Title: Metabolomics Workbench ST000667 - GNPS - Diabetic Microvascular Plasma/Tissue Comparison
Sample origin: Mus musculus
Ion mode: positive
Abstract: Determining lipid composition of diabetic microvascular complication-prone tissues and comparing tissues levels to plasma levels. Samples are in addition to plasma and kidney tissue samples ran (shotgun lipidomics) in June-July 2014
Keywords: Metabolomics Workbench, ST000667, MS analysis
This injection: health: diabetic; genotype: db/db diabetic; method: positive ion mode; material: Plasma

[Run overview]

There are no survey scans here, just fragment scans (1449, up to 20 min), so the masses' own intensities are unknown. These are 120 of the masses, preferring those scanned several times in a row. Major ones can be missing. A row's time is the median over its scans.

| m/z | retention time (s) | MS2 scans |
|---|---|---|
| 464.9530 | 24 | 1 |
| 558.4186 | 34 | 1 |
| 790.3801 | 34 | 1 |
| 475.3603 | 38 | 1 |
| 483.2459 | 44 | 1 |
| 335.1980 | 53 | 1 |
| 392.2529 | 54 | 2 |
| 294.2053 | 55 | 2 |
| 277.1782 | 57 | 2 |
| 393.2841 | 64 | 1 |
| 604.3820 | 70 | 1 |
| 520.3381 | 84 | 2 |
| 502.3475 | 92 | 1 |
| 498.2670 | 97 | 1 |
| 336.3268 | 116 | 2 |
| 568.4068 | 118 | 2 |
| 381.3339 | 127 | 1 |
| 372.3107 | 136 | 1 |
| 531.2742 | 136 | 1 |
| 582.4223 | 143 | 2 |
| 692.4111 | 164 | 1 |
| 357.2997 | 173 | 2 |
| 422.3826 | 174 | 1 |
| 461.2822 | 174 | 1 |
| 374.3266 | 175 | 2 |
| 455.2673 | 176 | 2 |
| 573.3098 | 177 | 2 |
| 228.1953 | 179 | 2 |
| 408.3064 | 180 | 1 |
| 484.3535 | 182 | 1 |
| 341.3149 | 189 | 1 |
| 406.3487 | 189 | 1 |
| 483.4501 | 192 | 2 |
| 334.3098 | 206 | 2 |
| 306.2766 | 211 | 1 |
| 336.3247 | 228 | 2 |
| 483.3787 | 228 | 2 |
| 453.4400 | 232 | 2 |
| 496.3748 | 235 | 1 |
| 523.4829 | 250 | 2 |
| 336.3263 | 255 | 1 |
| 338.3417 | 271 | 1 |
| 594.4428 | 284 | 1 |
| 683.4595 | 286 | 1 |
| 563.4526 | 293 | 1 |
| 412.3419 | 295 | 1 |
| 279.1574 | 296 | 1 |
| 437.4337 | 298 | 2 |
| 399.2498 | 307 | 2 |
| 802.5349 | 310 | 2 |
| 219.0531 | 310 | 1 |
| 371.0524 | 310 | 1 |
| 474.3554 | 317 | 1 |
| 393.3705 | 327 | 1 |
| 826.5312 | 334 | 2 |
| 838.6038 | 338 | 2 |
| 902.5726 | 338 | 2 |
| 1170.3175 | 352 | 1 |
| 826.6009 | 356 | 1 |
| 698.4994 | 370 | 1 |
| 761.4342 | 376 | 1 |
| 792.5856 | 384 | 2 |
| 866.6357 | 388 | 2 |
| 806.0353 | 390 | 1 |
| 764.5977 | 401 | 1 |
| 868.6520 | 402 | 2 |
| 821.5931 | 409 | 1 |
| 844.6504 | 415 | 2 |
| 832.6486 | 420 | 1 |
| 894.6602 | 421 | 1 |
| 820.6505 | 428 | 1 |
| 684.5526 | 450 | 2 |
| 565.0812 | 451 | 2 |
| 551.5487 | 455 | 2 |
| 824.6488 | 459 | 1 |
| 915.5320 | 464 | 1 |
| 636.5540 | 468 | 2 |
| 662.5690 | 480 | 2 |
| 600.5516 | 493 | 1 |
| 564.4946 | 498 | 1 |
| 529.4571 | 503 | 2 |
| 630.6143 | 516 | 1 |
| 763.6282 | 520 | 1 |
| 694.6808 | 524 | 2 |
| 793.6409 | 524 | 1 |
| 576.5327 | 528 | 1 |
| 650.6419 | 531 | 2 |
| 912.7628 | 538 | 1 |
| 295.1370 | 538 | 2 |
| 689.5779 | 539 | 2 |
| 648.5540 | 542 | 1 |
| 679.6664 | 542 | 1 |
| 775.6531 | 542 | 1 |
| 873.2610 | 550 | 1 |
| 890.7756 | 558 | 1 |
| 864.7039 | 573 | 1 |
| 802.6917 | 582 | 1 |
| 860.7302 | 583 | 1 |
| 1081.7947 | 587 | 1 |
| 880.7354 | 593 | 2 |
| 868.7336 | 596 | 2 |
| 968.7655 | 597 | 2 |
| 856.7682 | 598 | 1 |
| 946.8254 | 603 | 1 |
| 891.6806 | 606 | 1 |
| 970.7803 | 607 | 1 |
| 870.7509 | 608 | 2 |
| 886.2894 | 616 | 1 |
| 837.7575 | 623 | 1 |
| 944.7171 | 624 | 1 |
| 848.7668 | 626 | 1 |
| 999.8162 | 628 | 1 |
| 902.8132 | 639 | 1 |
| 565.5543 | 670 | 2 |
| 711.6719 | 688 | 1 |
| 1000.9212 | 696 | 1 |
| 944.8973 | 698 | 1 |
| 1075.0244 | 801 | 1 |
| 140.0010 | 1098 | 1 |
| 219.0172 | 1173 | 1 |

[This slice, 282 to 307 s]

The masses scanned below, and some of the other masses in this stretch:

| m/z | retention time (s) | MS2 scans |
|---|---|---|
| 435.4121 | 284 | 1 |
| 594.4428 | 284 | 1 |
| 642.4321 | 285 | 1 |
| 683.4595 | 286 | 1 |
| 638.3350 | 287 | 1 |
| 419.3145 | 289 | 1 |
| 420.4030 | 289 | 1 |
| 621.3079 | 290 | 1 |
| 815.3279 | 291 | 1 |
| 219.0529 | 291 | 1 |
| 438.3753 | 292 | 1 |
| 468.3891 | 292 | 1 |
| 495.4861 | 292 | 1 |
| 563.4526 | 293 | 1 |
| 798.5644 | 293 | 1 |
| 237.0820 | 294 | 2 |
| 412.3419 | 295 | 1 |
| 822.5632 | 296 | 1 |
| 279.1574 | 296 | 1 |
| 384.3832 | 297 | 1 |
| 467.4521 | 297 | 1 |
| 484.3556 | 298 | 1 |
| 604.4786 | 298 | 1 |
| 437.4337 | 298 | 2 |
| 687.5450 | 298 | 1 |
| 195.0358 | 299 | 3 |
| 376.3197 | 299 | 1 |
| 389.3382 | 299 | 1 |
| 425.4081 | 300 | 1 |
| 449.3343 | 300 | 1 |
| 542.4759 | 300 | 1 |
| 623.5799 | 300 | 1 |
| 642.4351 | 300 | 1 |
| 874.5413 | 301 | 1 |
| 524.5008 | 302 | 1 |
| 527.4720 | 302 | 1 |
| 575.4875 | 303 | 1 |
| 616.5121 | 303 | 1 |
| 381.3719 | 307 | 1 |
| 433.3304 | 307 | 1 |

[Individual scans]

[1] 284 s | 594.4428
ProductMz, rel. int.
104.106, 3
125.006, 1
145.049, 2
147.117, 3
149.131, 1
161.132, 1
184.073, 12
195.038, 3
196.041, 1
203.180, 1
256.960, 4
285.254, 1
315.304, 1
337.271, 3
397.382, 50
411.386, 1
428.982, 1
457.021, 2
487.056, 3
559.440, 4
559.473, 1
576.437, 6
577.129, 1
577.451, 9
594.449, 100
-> Probably PC O-23:0, C31H64NO7P, as [M+H]+.
Annotated peaks:
  594.449 C31H65NO7P+ precursor
  576.437 C31H63NO6P+ (loss of H2O)
  397.382 C29H49+
  184.073 C5H15NO4P+
  147.117 C11H15+

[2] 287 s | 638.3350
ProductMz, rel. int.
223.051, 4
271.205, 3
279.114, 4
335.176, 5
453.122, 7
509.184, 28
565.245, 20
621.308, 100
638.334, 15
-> Ion formula probably C33H54NO7P2+.
Candidates for C33H50O7P2 [M+NH4]+, with the chance of each:
  0.39 CC(C)(C)c1ccc(OP2OCC3(CO2)COP(=O)(Oc2ccc(C(C)(C)C)cc2C(C)(C)C)OC3)c(C(C)(C)C)c1
  0.61 not listed
Annotated peaks:
  638.334 C33H54NO7P2+ precursor
  621.308 C33H51O7P2+ (loss of NH3)
  565.245 C29H43O7P2+ (loss of C4H11N)
  509.184 C25H35O7P2+ (loss of C8H19N)
  453.122 C21H27O7P2+ (loss of C12H27N)

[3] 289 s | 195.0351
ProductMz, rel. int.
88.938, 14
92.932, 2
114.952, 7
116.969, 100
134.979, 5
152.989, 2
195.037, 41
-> Likely inorganic or metal-containing ion.

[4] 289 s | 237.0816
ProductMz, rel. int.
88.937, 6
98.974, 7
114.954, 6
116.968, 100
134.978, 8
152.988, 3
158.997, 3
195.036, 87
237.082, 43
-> Likely inorganic or metal-containing ion.

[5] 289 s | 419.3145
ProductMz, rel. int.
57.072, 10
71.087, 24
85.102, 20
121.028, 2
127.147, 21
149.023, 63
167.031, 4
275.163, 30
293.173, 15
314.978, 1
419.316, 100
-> Likely Diisononyl phthalate, CC(C)CCCCCCOC(=O)c1ccccc1C(=O)OCCCCCCC(C)C or a close isomer (C26H42O4, [M+H]+). Likely class: Benzene and substituted derivatives.
Annotated peaks:
  419.316 C26H43O4+ precursor
  293.173 C17H25O4+ (loss of C9H18)
  275.163 C17H23O3+ (loss of C9H20O)
  149.023 C8H5O3+
  127.147 C9H19+
  85.102 C6H13+

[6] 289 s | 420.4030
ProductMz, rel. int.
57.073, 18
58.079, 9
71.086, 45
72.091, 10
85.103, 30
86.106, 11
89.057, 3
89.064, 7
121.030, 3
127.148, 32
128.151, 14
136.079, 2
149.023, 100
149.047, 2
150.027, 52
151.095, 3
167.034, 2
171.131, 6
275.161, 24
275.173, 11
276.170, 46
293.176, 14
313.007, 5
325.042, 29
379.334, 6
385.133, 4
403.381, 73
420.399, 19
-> Fragments with one fitting formula: 127.148 C9H19+, 71.086 C5H11+. No confident formula. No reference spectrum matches.

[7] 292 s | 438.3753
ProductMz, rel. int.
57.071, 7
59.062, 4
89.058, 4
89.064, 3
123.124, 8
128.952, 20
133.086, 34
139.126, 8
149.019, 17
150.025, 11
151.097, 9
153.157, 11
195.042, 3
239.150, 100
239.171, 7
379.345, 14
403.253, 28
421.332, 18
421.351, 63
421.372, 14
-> Precursor loses NH3 to 421.351. Fragments with one fitting formula: 133.086 C6H13O3+. Possible markers: 133.086 (polyethylene glycol unit). No confident formula. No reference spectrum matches.

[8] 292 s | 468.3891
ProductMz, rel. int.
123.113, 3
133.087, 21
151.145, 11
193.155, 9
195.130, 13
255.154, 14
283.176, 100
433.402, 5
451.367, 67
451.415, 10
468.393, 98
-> C24H54NO7+; most likely C24H50O7 as [M+NH4]+. No structure assigned. This scan alone may not settle the call.
Candidates for C24H50O7 [M+NH4]+, with the chance of each:
  0.27 Hexaethylene glycol monododecyl ether, CCCCCCCCCCCCOCCOCCOCCOCCOCCOCCO
  0.05 CC(C)CC(C)CC(OCCOCCOCCOCCOCCOCCO)C(C)(C)C
  0.68 not listed
Annotated peaks:
  468.393 C24H54NO7+ precursor
  283.176 C12H27O7+ (loss of C12H27N)

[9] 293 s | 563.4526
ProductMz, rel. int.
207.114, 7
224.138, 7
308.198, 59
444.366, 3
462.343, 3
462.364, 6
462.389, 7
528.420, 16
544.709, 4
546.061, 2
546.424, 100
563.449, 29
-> Ion formula probably C32H59N4O4+.
Annotated peaks:
  563.449 C32H59N4O4+ precursor
  546.424 C32H56N3O4+ (loss of NH3)
  308.198 C16H26N3O3+
  224.138 C11H18N3O2+

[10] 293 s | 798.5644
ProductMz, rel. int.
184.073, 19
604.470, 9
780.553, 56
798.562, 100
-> C44H81NO9P+; most likely C44H80NO9P as [M+H]+. No structure assigned. Likely class: Glycerophospholipids.
Annotated peaks:
  798.562 C44H81NO9P+ precursor
  780.553 C44H79NO8P+ (loss of H2O)
  604.470 C33H67NO6P+ (loss of C11H14O3)
  184.073 C5H15NO4P+

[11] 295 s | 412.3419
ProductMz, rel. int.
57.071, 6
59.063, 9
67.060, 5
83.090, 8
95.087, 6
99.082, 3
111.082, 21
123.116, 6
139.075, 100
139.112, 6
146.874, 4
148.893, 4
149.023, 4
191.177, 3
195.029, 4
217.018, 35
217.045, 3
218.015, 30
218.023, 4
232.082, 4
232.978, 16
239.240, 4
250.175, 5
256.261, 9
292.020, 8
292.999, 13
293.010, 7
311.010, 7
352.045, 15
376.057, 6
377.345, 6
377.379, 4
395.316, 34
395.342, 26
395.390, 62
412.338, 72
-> Precursor loses NH3 to 395.316. Fragments with one fitting formula: 57.071 C4H9+. No confident formula. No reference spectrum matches.

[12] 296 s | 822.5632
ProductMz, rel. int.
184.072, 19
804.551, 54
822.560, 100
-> Probably PC 38:6;O, C46H80NO9P, as [M+H]+.
Annotated peaks:
  822.560 C46H81NO9P+ precursor
  804.551 C46H79NO8P+ (loss of H2O)
  184.072 C5H15NO4P+

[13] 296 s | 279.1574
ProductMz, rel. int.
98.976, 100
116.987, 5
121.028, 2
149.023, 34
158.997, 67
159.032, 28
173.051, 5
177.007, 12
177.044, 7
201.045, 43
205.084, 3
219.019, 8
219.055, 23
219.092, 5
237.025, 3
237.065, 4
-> Reads as calcium adduct ion (CaC10H27N2O4+).

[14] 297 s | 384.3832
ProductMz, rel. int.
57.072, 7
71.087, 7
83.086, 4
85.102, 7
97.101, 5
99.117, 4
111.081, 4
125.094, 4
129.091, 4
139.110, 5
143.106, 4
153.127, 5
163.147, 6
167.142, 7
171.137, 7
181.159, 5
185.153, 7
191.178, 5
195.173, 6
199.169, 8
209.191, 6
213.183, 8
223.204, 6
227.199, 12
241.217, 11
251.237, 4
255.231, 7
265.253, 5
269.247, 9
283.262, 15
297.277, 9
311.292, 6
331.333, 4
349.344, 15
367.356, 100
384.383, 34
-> The ion is C24H50NO2+. Likely class: Fatty Acyls.
Annotated peaks:
  384.383 C24H50NO2+ precursor
  367.356 C24H47O2+ (loss of NH3)
  311.292 C20H39O2+ (loss of C4H11N)
  297.277 C19H37O2+ (loss of C5H13N)
  283.262 C18H35O2+ (loss of C6H15N)
  269.247 C17H33O2+ (loss of C7H17N)
  255.231 C16H31O2+ (loss of C8H19N)
  241.217 C15H29O2+ (loss of C9H21N)
  227.199 C14H27O2+ (loss of C10H23N)
  209.191 C14H25O+
  199.169 C12H23O2+ (loss of C12H27N)
  195.173 C13H23O+
  191.178 C14H23+
  185.153 C11H21O2+ (loss of C13H29N)
  181.159 C12H21O+
  171.137 C10H19O2+
  163.147 C12H19+
  153.127 C10H17O+
  129.091 C7H13O2+
  97.101 C7H13+
  85.102 C6H13+
  83.086 C6H11+

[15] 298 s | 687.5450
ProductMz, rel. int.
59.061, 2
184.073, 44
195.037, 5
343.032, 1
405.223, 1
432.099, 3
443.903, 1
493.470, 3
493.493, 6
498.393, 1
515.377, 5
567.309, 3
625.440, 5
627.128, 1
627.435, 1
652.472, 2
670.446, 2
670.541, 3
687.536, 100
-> Lipid: SM 33:2;O2 (C38H75N2O6P, [M+H]+).
Annotated peaks:
  687.536 C38H76N2O6P+ precursor
  493.470 C31H61N2O2+ (loss of C7H15O4P)
  184.073 C5H15NO4P+

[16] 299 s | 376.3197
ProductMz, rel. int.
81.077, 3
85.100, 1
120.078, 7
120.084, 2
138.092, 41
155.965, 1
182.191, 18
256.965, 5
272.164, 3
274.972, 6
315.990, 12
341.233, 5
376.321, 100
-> Ion formula probably C24H42NO2+.
Candidates for C24H41NO2 [M+H]+, with the chance of each:
  0.06 N-(4-ethoxyphenyl)hexadecanamide, CCCCCCCCCCCCCCCC(=O)Nc1ccc(OCC)cc1
  0.04 [4-(2-aminoethyl)phenyl] hexadecanoate, CCCCCCCCCCCCCCCC(=O)Oc1ccc(CCN)cc1
  0.90 not listed
Annotated peaks:
  376.321 C24H42NO2+ precursor
  182.191 C12H24N+ (loss of C12H18O2)
  138.092 C8H12NO+

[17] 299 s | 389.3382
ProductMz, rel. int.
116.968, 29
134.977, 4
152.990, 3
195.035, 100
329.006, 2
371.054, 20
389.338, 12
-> The ion is C24H46NaO2+. Another ion of the same compound would help confirm this. Much of the strong signal is not assigned to this ion.

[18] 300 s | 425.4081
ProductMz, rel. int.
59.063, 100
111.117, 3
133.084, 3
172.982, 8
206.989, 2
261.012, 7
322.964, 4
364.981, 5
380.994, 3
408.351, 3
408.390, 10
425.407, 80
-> The ion is C26H53N2O2+. Another ion of the same compound would help confirm this.

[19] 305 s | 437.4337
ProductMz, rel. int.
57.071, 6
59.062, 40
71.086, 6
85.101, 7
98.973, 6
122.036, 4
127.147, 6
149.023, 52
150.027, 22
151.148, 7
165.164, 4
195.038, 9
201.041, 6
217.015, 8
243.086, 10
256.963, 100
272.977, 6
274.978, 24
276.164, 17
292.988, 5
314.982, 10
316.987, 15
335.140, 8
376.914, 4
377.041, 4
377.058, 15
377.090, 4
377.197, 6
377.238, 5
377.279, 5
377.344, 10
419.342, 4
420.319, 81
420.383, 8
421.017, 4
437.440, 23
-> Fragments with one fitting formula: 151.148 C11H19+, 85.101 C6H13+, 71.086 C5H11+. No confident formula. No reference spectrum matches.

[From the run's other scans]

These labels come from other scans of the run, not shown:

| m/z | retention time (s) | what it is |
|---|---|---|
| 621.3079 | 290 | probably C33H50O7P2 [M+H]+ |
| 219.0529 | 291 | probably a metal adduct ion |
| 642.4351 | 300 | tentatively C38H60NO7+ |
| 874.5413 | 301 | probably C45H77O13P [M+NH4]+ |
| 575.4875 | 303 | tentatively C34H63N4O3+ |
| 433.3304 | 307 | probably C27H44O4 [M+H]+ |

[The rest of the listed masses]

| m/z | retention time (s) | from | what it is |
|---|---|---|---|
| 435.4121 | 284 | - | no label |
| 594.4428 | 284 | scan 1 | likely PC O-23:0, C31H64NO7P [M+H]+ |
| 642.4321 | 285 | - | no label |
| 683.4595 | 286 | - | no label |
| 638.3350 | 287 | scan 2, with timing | probably [M+NH4]+ of the molecule that gives 621.3079 (C33H50O7P2) |
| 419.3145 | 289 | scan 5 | likely Diisononyl phthalate or an isomer, C26H42O4 [M+H]+, usually a lab contaminant |
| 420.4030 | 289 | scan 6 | no label |
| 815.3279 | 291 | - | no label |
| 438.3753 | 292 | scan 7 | no label |
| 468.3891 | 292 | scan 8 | probably C24H50O7 [M+NH4]+ |
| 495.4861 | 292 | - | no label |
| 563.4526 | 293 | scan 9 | tentatively C32H59N4O4+ |
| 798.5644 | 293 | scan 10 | probably C44H80NO9P [M+H]+ |
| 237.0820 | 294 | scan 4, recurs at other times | probably an inorganic or metal-containing ion (perhaps background, or a peak's tail) |
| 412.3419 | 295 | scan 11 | no label |
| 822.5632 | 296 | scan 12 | likely PC 38:6;O, C46H80NO9P [M+H]+ |
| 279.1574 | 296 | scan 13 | probably a calcium adduct ion |
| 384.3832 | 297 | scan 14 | C24H50NO2+ |
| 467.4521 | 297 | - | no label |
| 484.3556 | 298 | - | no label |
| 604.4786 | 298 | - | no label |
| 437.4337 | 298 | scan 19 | no label |
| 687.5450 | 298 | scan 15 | SM 33:2;O2, C38H75N2O6P [M+H]+ |
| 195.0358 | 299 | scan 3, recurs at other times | probably an inorganic or metal-containing ion (perhaps background, or a peak's tail) |
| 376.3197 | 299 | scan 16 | tentatively C24H42NO2+ |
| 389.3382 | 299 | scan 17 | probably C24H46NaO2+ (the spectrum may be mixed) |
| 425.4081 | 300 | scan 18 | probably C26H53N2O2+ |
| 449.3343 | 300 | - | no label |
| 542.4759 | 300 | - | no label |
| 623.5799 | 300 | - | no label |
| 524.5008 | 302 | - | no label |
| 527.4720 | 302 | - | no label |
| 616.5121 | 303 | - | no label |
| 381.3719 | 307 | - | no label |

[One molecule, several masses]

- At 290 s, 2 masses probably come from one molecule, C33H50O7P2: 621.3079 [M+H]+ and 638.3350 [M+NH4]+.